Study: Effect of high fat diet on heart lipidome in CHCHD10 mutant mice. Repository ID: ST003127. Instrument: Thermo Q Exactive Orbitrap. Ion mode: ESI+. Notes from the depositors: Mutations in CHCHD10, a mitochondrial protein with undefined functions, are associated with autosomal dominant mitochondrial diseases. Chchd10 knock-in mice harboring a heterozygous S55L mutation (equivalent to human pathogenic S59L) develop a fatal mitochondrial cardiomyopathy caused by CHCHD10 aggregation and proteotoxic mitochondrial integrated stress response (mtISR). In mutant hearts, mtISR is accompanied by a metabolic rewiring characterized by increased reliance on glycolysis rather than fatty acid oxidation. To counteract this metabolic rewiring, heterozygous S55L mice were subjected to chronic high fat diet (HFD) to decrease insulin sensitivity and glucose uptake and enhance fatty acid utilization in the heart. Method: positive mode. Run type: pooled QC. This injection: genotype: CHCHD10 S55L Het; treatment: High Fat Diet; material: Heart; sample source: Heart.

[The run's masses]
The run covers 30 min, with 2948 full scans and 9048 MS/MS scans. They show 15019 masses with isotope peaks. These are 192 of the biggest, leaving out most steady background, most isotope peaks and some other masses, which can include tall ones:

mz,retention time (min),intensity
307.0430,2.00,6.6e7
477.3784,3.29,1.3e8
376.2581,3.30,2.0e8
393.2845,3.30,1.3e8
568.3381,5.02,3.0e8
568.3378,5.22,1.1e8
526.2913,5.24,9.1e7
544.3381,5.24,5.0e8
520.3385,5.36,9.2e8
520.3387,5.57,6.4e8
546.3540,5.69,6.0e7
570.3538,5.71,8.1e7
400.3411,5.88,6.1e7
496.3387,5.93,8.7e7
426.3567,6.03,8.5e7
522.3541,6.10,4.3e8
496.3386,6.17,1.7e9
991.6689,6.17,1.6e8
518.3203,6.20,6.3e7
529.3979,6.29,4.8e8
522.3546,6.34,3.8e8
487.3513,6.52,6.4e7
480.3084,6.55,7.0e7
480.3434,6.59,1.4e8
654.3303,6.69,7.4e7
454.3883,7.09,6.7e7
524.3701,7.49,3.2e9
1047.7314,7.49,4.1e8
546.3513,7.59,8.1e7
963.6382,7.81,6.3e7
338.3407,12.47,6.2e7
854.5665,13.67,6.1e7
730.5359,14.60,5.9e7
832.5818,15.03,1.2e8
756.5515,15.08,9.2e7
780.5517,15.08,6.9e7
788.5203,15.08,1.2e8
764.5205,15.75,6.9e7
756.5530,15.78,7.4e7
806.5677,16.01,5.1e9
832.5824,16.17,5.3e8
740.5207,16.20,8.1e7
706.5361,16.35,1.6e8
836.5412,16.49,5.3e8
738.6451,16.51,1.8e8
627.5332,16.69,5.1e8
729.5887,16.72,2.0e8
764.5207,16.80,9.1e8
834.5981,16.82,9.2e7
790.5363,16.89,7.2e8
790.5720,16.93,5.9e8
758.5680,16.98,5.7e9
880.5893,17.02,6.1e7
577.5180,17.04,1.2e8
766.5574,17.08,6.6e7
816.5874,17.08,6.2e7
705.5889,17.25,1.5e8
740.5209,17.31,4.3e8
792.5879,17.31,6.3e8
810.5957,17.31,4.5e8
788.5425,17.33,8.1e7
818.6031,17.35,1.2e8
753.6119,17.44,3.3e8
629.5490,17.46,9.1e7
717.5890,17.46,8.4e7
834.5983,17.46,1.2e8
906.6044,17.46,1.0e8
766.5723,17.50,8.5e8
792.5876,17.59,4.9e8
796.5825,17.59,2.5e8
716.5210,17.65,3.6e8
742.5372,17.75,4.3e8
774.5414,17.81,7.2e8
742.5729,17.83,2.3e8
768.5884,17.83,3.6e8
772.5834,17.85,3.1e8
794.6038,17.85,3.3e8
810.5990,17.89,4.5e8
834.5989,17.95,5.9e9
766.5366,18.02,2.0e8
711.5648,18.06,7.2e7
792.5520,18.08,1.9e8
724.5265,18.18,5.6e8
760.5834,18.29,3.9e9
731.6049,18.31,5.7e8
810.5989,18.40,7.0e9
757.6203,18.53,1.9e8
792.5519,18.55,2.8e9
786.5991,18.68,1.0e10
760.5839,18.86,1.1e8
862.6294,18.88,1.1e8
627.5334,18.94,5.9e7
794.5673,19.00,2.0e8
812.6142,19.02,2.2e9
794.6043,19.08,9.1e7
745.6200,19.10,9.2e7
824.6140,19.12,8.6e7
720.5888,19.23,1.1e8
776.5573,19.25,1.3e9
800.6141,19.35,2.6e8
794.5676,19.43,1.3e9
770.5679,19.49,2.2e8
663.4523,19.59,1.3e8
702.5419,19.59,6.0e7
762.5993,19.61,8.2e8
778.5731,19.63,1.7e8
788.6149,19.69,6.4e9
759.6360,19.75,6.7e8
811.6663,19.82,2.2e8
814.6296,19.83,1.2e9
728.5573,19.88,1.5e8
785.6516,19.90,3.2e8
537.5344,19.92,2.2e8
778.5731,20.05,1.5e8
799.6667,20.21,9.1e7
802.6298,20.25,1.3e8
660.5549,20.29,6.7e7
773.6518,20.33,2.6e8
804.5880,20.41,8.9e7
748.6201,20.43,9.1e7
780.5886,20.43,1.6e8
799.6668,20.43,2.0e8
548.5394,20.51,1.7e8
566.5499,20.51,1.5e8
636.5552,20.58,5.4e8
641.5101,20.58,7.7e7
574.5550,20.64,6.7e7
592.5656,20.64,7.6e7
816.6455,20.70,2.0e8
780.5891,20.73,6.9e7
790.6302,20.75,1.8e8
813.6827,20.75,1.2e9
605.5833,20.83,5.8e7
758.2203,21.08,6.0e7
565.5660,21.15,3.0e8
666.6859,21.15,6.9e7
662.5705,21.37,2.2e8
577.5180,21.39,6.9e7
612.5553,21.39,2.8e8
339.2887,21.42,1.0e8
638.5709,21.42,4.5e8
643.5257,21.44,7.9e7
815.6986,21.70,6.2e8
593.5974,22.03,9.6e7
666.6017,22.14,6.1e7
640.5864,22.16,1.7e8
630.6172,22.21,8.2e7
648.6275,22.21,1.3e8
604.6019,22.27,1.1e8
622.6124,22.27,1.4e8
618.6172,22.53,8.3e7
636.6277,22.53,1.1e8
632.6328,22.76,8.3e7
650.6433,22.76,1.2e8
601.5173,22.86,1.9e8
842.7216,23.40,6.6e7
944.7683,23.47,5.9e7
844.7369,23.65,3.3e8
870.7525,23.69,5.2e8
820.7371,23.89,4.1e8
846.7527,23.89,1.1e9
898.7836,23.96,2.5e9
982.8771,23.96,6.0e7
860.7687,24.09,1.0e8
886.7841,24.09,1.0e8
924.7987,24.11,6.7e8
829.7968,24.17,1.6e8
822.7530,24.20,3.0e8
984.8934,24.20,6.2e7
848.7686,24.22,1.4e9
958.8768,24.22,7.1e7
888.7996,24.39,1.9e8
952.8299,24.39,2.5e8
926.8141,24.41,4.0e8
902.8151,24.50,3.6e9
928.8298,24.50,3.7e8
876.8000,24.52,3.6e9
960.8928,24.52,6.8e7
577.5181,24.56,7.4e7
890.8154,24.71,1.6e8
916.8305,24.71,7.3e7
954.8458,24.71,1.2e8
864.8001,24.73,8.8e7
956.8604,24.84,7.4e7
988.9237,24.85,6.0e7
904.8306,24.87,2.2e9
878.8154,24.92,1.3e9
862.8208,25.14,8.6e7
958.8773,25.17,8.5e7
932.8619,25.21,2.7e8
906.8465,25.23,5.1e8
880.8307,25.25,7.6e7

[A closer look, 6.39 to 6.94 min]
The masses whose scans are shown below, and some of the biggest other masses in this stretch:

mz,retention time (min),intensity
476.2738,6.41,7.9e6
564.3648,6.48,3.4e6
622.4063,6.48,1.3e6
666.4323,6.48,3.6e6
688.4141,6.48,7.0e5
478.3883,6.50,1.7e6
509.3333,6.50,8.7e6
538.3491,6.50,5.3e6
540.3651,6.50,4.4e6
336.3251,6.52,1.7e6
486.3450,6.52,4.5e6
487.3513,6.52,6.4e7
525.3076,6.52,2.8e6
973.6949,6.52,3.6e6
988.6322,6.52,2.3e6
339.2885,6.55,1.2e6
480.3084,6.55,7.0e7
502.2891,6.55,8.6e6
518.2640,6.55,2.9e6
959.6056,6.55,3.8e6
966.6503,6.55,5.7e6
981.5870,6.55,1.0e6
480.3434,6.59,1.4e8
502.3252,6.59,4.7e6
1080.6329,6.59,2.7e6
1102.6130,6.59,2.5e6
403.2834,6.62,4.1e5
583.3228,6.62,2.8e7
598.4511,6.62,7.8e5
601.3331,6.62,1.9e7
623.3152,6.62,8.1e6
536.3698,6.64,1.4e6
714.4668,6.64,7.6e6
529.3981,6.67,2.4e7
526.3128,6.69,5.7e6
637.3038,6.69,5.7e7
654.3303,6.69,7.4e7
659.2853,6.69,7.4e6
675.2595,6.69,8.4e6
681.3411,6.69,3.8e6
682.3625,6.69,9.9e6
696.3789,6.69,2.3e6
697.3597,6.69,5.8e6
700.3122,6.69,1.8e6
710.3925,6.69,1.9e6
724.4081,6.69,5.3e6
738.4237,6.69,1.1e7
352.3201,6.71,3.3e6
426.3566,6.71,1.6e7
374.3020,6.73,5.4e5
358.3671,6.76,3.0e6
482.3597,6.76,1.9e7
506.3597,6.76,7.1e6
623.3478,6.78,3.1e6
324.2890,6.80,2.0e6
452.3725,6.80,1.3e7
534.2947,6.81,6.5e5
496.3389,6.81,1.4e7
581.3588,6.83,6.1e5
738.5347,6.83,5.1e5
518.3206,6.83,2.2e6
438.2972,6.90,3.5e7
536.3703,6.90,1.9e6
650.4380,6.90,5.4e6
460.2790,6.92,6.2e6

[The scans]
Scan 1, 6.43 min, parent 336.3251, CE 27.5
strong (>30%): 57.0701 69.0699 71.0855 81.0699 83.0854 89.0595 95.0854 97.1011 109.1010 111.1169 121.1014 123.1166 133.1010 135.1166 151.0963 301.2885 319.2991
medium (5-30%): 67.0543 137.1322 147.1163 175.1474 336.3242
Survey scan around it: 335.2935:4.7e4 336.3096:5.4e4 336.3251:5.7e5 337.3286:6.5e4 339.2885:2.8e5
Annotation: Ion formula C22H42NO+; adduct and structure open. Estimated probability 0.97.
Peak formulas, by exact mass:
57.0701: C4H9+
67.0543: C5H7+
69.0699: C5H9+
71.0855: C5H11+
81.0699: C6H9+
83.0854: C6H11+
95.0854: C7H11+
97.1011: C7H13+
109.1010: C8H13+
111.1169: C8H15+
121.1014: C9H13+
123.1166: C9H15+
133.1010: C10H13+
135.1166: C10H15+
137.1322: C10H17+
147.1163: C11H15+
175.1474: C13H19+
301.2885: C22H37+
319.2991: C22H39O+
336.3242: C22H42NO+ precursor

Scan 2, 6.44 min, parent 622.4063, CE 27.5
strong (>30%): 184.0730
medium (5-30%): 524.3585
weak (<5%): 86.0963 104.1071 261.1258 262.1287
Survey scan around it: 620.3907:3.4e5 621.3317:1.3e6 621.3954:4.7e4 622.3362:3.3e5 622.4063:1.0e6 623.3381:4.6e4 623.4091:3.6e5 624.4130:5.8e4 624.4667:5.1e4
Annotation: Ion C31H61NO9P+, likely [M]+ of C31H61NO9P; structure open. Estimated probability 0.92.

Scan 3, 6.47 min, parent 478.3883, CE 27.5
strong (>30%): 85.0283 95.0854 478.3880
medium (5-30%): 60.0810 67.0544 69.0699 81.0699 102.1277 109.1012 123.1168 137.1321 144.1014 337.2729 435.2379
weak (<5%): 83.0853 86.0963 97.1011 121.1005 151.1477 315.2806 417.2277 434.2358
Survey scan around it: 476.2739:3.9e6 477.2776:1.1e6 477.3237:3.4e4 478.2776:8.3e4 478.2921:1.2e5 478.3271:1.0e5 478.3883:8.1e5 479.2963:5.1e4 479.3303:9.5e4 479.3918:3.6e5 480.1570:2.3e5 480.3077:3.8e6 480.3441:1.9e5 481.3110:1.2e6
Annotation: Lipid: CAR 22:3 (C29H51NO4, [M+H]+).
Peak formulas, by exact mass:
60.0810: C3H10N+
67.0544: C5H7+
69.0699: C5H9+
81.0699: C6H9+
83.0853: C6H11+
85.0283: C4H5O2+
95.0854: C7H11+
102.1277: C6H16N+
109.1012: C8H13+
123.1168: C9H15+
137.1321: C10H17+
144.1014: C7H14NO2+
337.2729: C21H37O3+
478.3880: C29H52NO4+ precursor

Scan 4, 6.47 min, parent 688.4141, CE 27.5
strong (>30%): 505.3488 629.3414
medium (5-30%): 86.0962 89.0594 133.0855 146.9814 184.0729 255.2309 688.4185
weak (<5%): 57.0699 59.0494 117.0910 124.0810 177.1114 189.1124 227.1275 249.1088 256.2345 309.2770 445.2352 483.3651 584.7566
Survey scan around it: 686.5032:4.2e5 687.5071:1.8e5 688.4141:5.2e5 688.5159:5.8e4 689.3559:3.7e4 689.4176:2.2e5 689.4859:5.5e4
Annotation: Likely the lipid PC 25:1;O2 (C33H64NO10P, [M+Na]+). Estimated probability 0.84.
Peak formulas, by exact mass:
59.0494: C3H7O+
86.0962: C5H12N+
89.0594: C4H9O2+
133.0855: C6H13O3+
146.9814: C2H5NaO4P+
255.2309: C16H31O2+
505.3488: C28H50NaO6+
629.3414: C30H55NaO10P+
688.4185: C33H64NNaO10P+ precursor

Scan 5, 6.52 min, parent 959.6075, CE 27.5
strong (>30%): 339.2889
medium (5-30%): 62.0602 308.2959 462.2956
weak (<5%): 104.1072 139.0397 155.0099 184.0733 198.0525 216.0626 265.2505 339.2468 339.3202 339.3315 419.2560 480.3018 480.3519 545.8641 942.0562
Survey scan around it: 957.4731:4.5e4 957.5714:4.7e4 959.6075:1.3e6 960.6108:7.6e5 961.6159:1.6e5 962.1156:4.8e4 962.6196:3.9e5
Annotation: Ion formula C46H93N2O14P2+; adduct and structure open. Estimated probability 0.94. Class: Glycerophospholipids.
Peak formulas, by exact mass:
62.0602: C2H8NO+
339.2889: C21H39O3+
462.2956: C23H45NO6P+

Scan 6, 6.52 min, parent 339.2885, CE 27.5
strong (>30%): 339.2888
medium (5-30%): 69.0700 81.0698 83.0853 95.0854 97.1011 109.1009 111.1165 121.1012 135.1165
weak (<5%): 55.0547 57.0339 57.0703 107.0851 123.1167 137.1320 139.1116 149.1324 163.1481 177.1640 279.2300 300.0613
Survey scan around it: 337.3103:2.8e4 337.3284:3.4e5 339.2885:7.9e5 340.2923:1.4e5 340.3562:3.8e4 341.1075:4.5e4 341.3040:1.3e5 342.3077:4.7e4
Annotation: Ion formula C21H39O3+; adduct and structure open. Estimated probability 1.00. Class: Glycerolipids. May be an in-source fragment.
Peak formulas, by exact mass:
55.0547: C4H7+
57.0339: C3H5O+
57.0703: C4H9+
69.0700: C5H9+
81.0698: C6H9+
83.0853: C6H11+
95.0854: C7H11+
97.1011: C7H13+
107.0851: C8H11+
109.1009: C8H13+
111.1165: C8H15+
121.1012: C9H13+
123.1167: C9H15+
135.1165: C10H15+
137.1320: C10H17+
139.1116: C9H15O+
149.1324: C11H17+
163.1481: C12H19+
177.1640: C13H21+
339.2888: C21H39O3+ precursor

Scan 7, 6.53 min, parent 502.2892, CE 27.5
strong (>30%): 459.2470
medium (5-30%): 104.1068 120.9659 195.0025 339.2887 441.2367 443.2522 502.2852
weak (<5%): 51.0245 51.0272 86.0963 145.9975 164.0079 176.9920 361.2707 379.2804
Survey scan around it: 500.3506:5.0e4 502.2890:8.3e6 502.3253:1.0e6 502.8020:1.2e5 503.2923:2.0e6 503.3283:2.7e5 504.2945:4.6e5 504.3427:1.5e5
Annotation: Ion formula C23H46NNaO7P+; adduct and structure open. Estimated probability 1.00. Class: Glycerophospholipids.
Peak formulas, by exact mass:
104.1068: C5H14NO+
145.9975: C2H6NNaO3P+
195.0025: C3H9NaO6P+
339.2887: C21H39O3+
441.2367: C21H39NaO6P+
443.2522: C21H41NaO6P+
459.2470: C21H41NaO7P+
502.2852: C23H46NNaO7P+ precursor

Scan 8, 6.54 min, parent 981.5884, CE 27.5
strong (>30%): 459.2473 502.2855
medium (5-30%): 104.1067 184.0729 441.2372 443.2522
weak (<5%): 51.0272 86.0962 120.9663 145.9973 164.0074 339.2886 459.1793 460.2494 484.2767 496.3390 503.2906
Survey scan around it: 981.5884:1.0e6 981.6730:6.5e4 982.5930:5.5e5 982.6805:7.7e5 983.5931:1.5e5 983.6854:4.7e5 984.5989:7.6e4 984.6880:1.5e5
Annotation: Elutes with scan 7, and together they fit one molecule, C23H46NO7P, as [M+Na]+ there and [2M+Na]+ here. Likely the lipid LPE 18:1 (C23H46NO7P, [2M+Na]+). This ion alone may not settle the call. Estimated probability 0.74.
Peak formulas, by exact mass:
104.1067: C5H14NO+

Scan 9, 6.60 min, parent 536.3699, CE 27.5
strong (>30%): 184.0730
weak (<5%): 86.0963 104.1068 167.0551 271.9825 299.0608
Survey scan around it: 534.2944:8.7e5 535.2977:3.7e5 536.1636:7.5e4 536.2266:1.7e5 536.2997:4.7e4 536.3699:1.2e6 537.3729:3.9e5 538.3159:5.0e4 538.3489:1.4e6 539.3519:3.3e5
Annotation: Level 3: LPC 19:1 | C27H54NO7P | [M+H]+. Double-bond position and branching are not determined.

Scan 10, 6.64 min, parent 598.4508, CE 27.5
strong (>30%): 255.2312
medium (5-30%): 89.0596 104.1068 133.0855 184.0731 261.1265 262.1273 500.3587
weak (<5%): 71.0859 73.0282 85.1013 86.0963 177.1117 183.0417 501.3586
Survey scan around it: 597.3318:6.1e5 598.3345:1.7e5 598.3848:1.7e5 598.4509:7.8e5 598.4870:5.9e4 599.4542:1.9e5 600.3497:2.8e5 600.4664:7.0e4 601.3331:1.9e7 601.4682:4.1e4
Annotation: Ion formula C30H64NO10+; adduct and structure open. Estimated probability 0.97.
Peak formulas, by exact mass:
89.0596: C4H9O2+
133.0855: C6H13O3+
255.2312: C16H31O2+
262.1273: C11H20NO6+
500.3587: C27H50NO7+

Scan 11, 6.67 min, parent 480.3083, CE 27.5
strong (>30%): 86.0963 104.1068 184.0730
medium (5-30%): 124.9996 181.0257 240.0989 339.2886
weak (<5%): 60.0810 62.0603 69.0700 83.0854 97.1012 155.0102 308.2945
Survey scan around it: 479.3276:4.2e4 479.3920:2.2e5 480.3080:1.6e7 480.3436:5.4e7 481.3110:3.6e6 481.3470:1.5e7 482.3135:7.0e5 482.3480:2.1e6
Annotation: Comes out with scan 7, and the two masses fit one molecule, C23H46NO7P, as [M+Na]+ there and [M+H]+ here. That would make the ion C23H47NO7P+.
Peak formulas, by exact mass:
60.0810: C3H10N+
62.0603: C2H8NO+
86.0963: C5H12N+
104.1068: C5H14NO+
124.9996: C2H6O4P+
181.0257: C5H10O5P+
240.0989: C8H19NO5P+
339.2886: C21H39O3+

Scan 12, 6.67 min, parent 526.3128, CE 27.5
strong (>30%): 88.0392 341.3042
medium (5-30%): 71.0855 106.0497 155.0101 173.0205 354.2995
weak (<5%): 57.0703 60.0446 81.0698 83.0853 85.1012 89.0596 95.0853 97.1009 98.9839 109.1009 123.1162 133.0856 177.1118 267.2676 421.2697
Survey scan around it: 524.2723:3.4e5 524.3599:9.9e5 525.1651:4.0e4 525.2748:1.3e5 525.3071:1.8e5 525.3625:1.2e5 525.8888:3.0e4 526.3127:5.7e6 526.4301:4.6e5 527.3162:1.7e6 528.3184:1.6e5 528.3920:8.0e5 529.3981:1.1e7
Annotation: C24H48NO9P, [M+H]+: LPS 18:0 or an isomer (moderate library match).
Peak formulas, by exact mass:
95.0853: C7H11+
97.1009: C7H13+
98.9839: H4O4P+
106.0497: C3H8NO3+
109.1009: C8H13+
133.0856: C6H13O3+
155.0101: C3H8O5P+
173.0205: C3H10O6P+
177.1118: C8H17O4+
267.2676: C18H35O+
341.3042: C21H41O3+
354.2995: C21H40NO3+
421.2697: C21H42O6P+

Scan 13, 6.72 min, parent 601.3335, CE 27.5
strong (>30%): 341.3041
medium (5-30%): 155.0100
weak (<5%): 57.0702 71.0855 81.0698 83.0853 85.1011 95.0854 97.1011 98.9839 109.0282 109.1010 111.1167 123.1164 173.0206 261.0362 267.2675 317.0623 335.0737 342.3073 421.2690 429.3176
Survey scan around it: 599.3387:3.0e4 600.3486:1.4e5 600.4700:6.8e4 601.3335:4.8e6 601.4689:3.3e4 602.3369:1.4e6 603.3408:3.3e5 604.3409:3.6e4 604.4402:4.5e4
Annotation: Likely the lipid LPI 18:0 (C27H53O12P, [M+H]+). Estimated probability 0.76.
Peak formulas, by exact mass:
57.0702: C4H9+
71.0855: C5H11+
85.1011: C6H13+
95.0854: C7H11+
155.0100: C3H8O5P+
341.3041: C21H41O3+

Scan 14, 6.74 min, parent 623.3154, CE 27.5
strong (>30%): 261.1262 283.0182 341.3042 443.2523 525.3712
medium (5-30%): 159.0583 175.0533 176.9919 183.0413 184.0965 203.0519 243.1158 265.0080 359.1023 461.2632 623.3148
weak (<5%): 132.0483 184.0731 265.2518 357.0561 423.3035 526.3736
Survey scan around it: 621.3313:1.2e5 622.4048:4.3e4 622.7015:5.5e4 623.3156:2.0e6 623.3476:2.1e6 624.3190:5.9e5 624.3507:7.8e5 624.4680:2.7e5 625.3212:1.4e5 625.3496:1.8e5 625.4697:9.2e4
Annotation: Elutes with scan 13, and together they fit one molecule, C27H53O12P, as [M+H]+ there and [M+Na]+ here. So this ion is probably C27H53NaO12P+.
Peak formulas, by exact mass:
176.9919: C3H7NaO5P+
203.0519: C6H12NaO6+
243.1158: C19H15+
261.1262: C19H17O+
265.0080: C6H11NaO8P+
283.0182: C6H13NaO9P+
341.3042: C21H41O3+
443.2523: C21H41NaO6P+
461.2632: C21H43NaO7P+
623.3148: C27H53NaO12P+ precursor

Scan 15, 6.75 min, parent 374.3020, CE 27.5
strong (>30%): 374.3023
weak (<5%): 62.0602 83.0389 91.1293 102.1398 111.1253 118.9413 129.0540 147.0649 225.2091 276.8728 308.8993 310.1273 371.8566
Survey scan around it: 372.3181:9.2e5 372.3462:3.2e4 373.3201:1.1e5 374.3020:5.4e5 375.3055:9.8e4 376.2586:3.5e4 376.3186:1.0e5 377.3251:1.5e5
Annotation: Ion formula C22H41NNaO2+; adduct and structure open. This ion alone may not settle the call.

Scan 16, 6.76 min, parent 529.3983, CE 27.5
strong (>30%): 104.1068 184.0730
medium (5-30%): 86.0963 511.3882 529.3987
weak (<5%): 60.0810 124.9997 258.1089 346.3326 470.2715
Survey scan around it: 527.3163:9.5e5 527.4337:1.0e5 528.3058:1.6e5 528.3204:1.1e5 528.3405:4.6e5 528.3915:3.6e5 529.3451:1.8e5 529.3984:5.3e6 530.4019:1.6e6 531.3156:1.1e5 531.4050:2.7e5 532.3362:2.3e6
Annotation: Formula only (level 4): ion C32H53N2O4+; adduct uncertain.
Peak formulas, by exact mass:
86.0963: C5H12N+
104.1068: C5H14NO+
511.3882: C32H51N2O3+
529.3987: C32H53N2O4+ precursor

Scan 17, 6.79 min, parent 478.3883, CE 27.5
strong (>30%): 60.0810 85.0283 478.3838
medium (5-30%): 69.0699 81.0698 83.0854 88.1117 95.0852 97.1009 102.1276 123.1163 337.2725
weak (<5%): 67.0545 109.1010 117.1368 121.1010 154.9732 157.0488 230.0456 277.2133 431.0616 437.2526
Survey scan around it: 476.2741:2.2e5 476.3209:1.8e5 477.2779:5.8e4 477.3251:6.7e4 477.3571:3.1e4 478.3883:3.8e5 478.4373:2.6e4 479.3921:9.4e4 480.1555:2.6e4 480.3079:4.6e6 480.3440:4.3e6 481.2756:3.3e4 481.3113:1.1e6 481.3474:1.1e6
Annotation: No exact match. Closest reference: CAR 18:2 ([M+H]+ 424.3421), shifted by +54.0470 (+C4H6). Ion C29H52NO4+, neutral C29H51NO4. The formula is firmer than the structure.
Peak formulas, by exact mass:
60.0810: C3H10N+
67.0545: C5H7+
69.0699: C5H9+
81.0698: C6H9+
83.0854: C6H11+
85.0283: C4H5O2+
95.0852: C7H11+
97.1009: C7H13+
109.1010: C8H13+
121.1010: C9H13+
123.1163: C9H15+
157.0488: C7H9O4+
478.3838: C29H52NO4+ precursor

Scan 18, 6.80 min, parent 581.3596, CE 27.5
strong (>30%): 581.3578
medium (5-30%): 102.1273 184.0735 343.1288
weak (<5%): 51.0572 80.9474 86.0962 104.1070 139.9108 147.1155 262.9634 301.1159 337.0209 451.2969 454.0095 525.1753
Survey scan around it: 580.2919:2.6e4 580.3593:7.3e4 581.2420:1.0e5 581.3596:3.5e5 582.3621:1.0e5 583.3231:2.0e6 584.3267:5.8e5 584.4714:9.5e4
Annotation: Fragments with one fitting formula: 104.1070 C5H14NO+, 102.1273 C6H16N+, 86.0962 C5H12N+. Often a marker: 104.1070 (choline); isomers are possible. No formula scored well. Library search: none.

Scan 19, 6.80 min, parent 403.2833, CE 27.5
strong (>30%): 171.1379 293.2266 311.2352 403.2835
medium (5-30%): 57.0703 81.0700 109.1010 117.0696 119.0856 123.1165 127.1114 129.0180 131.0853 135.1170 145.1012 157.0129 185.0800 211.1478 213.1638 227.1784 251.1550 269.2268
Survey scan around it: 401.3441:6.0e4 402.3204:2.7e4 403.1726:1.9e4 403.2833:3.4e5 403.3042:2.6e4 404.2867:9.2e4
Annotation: Best ion formula, uncertain: C25H39O4+. Estimated probability 0.75.
Ranked candidates:
CCC(=O)OC1CCC2C3CCC45CC6(O)CC(CC(C6)C4(C)C3CCC12C)O5 as [M+H]+: 0.10
CCOC(=O)C(CC1CCC2C3CCC4=CCCCC4(C)C3CCC12C)C(=O)O as [M+H]+: 0.04
COC1CC(=O)C2(C)C1C(OC(C)=O)CC1C3(C)CCC(O)C(C)(C)C3CCC12C as [M+H-H2O]+: 0.03
something else: 0.83
Peak formulas, by exact mass:
57.0703: C4H9+
81.0700: C6H9+
109.1010: C8H13+
117.0696: C9H9+
119.0856: C9H11+
123.1165: C9H15+
127.1114: C8H15O+
129.0180: C5H5O4+
131.0853: C10H11+
135.1170: C10H15+
145.1012: C11H13+
171.1379: C10H19O2+
185.0800: C9H13O4+
211.1478: C16H19+
213.1638: C16H21+
227.1784: C17H23+
269.2268: C20H29+
293.2266: C22H29+
403.2835: C25H39O4+ precursor

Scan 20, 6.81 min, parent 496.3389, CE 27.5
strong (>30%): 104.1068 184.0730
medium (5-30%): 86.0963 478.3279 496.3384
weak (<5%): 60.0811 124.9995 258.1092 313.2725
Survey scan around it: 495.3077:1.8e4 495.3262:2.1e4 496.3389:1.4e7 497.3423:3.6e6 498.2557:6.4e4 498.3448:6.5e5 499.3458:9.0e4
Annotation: lysophosphatidylcholine; LPC 16:0; C24H50NO7P; [M+H]+.
Peak formulas, by exact mass:
86.0963: C5H12N+
104.1068: C5H14NO+
478.3279: C24H49NO6P+
496.3384: C24H51NO7P+ precursor

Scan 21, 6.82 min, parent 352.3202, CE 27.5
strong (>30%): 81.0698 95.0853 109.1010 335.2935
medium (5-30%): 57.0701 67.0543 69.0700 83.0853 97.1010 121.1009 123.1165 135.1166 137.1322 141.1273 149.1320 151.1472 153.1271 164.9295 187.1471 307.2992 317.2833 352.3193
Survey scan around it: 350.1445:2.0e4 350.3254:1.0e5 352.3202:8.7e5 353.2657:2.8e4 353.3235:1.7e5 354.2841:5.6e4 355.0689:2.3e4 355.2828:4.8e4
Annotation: A weak lead: FA 22:3, C22H38O2, [M+NH4]+. Estimated probability 0.50.
Peak formulas, by exact mass:
57.0701: C4H9+
67.0543: C5H7+
69.0700: C5H9+
81.0698: C6H9+
83.0853: C6H11+
95.0853: C7H11+
97.1010: C7H13+
109.1010: C8H13+
121.1009: C9H13+
123.1165: C9H15+
135.1166: C10H15+
137.1322: C10H17+
141.1273: C9H17O+
149.1320: C11H17+
151.1472: C11H19+
153.1271: C10H17O+
187.1471: C14H19+
307.2992: C21H39O+
317.2833: C22H37O+
335.2935: C22H39O2+
352.3193: C22H42NO2+ precursor

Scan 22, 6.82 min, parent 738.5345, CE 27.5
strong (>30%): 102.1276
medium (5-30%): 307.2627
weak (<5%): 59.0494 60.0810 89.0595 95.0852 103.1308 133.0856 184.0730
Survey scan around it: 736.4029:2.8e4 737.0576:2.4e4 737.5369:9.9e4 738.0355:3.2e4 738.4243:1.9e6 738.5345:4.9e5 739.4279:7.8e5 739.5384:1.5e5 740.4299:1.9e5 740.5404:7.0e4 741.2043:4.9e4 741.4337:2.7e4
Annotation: Tentative formulas, best first: C38H76NO12+, score 0.85. Assuming C38H76NO12+: fragments: 307.2627 C20H35O2+, 89.0595 C4H9O2+. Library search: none. The spectrum may be mixed.

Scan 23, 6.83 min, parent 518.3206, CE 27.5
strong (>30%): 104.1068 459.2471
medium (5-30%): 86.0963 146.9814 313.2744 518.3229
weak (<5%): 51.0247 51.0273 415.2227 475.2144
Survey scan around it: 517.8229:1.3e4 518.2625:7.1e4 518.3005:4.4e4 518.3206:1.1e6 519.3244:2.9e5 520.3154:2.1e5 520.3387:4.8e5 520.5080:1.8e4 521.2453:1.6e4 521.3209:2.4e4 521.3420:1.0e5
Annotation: Lipid LPC 16:0 (C24H50NO7P, [M+Na]+), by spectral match.
Peak formulas, by exact mass:
86.0963: C5H12N+
104.1068: C5H14NO+
146.9814: C2H5NaO4P+
313.2744: C19H37O3+
415.2227: C19H37NaO6P+
459.2471: C21H41NaO7P+
518.3229: C24H50NNaO7P+ precursor

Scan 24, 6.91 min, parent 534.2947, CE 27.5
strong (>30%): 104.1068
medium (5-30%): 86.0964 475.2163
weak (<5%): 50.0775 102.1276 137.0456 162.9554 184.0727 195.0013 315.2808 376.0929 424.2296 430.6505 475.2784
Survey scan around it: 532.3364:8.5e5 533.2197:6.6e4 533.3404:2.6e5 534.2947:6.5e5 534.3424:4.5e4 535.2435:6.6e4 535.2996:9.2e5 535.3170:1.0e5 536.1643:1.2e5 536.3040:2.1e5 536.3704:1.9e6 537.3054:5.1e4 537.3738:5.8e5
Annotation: Fragments with one fitting formula: 104.1068 C5H14NO+, 86.0964 C5H12N+. Often a marker: 104.1068 (choline); isomers are possible. No formula scored well. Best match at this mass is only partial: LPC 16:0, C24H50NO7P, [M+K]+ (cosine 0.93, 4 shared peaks).

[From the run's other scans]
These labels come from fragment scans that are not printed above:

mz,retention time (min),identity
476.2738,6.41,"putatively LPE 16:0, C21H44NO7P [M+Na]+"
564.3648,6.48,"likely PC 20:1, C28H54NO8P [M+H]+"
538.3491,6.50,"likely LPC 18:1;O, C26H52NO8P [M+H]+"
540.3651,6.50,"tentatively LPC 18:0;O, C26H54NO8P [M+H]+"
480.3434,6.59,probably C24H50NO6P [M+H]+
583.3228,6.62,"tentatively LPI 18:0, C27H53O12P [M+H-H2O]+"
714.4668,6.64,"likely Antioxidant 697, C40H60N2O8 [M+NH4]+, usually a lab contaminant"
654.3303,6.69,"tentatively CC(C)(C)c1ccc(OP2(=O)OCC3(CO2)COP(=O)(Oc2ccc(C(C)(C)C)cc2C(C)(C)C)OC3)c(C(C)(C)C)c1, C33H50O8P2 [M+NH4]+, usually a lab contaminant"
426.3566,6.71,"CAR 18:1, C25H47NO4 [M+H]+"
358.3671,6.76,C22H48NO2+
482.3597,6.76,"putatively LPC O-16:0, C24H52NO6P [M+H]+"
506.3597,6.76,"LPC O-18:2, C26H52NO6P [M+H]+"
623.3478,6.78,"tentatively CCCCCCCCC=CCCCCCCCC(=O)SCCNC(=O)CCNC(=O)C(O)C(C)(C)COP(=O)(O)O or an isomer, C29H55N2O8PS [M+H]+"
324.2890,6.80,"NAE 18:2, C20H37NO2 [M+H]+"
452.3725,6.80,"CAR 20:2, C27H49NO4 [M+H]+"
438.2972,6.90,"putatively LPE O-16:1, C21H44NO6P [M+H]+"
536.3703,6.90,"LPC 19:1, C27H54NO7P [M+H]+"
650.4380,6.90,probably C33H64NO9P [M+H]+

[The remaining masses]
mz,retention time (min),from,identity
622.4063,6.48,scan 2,probably C31H61NO9P [M]+
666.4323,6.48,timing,probably [M+H]+ of the molecule that gives 688.4141 (likely PC 25:1;O2)
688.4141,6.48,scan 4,"likely PC 25:1;O2, C33H64NO10P [M+Na]+"
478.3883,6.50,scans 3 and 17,"CAR 22:3, C29H51NO4 [M+H]+"
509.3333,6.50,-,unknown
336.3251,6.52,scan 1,C22H42NO+
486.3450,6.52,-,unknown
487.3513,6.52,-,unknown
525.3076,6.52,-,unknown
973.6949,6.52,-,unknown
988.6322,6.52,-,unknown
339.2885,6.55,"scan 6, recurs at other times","C21H39O3+ (perhaps background, or a peak's tail)"
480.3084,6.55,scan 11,C23H47NO7P+
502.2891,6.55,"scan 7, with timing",probably [M+Na]+ of the molecule that gives 981.5870 (likely LPE 18:1)
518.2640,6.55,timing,probably [M+K]+ of the molecule that gives 981.5870 (likely LPE 18:1)
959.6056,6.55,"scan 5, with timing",probably [2M+H]+ of the molecule that gives 981.5870 (likely LPE 18:1)
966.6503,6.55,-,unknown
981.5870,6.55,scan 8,"likely LPE 18:1, C23H46NO7P [2M+Na]+"
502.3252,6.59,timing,probably [M+Na]+ of the molecule that gives 480.3434 (C24H50NO6P)
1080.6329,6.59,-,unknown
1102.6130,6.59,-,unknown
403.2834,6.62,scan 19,tentatively C25H39O4+
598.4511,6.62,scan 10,C30H64NO10+
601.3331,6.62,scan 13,"likely LPI 18:0, C27H53O12P [M+H]+"
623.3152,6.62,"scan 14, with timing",probably [M+Na]+ of the molecule that gives 601.3331 (likely LPI 18:0)
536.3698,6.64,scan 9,"LPC 19:1, C27H54NO7P [M+H]+"
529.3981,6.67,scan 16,C32H53N2O4+
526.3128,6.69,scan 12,"tentatively LPS 18:0 or an isomer, C24H48NO9P [M+H]+"
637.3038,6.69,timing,"probably [M+H]+ of the molecule that gives 654.3303 (C33H50O8P2), usually a lab contaminant"
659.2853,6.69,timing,"probably [M+Na]+ of the molecule that gives 654.3303 (C33H50O8P2), usually a lab contaminant"
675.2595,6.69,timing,"probably [M+K]+ of the molecule that gives 654.3303 (C33H50O8P2), usually a lab contaminant"
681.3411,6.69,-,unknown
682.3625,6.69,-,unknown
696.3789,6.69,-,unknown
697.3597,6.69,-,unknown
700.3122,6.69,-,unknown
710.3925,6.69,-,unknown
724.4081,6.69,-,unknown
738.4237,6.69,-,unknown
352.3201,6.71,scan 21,"tentatively FA 22:3, C22H38O2 [M+NH4]+"
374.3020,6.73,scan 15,probably C22H41NNaO2+
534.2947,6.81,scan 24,unknown
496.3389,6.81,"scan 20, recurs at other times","LPC 16:0, C24H50NO7P [M+H]+ (perhaps background, or a peak's tail)"
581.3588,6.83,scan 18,unknown
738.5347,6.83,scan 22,unknown
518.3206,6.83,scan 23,"putatively LPC 16:0, C24H50NO7P [M+Na]+"
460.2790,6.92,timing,probably [M+Na]+ of the molecule that gives 438.2972 (putatively LPE O-16:1)

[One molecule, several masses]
- At 6.48 min, 2 masses probably come from one molecule, likely PC 25:1;O2 (C33H64NO10P): 688.4141 [M+Na]+ and 666.4323 [M+H]+.
- At 6.55 min, 4 masses probably come from one molecule, likely LPE 18:1 (C23H46NO7P): 981.5870 [2M+Na]+, 502.2891 [M+Na]+, 518.2640 [M+K]+ and 959.6056 [2M+H]+.
- At 6.59 min, 2 masses probably come from one molecule, C24H50NO6P: 480.3434 [M+H]+ and 502.3252 [M+Na]+.
- At 6.62 min, 2 masses probably come from one molecule, likely LPI 18:0 (C27H53O12P): 601.3331 [M+H]+ and 623.3152 [M+Na]+.
- At 6.69 min, 4 masses probably come from one molecule, tentatively CC(C)(C)c1ccc(OP2(=O)OCC3(CO2)COP(=O)(Oc2ccc(C(C)(C)C)cc2C(C)(C)C)OC3)c(C(C)(C)C)c1 (C33H50O8P2), usually a lab contaminant: 654.3303 [M+NH4]+, 637.3038 [M+H]+, 659.2853 [M+Na]+ and 675.2595 [M+K]+.
- At 6.90 min, 2 masses probably come from one molecule, putatively LPE O-16:1 (C21H44NO6P): 438.2972 [M+H]+ and 460.2790 [M+Na]+.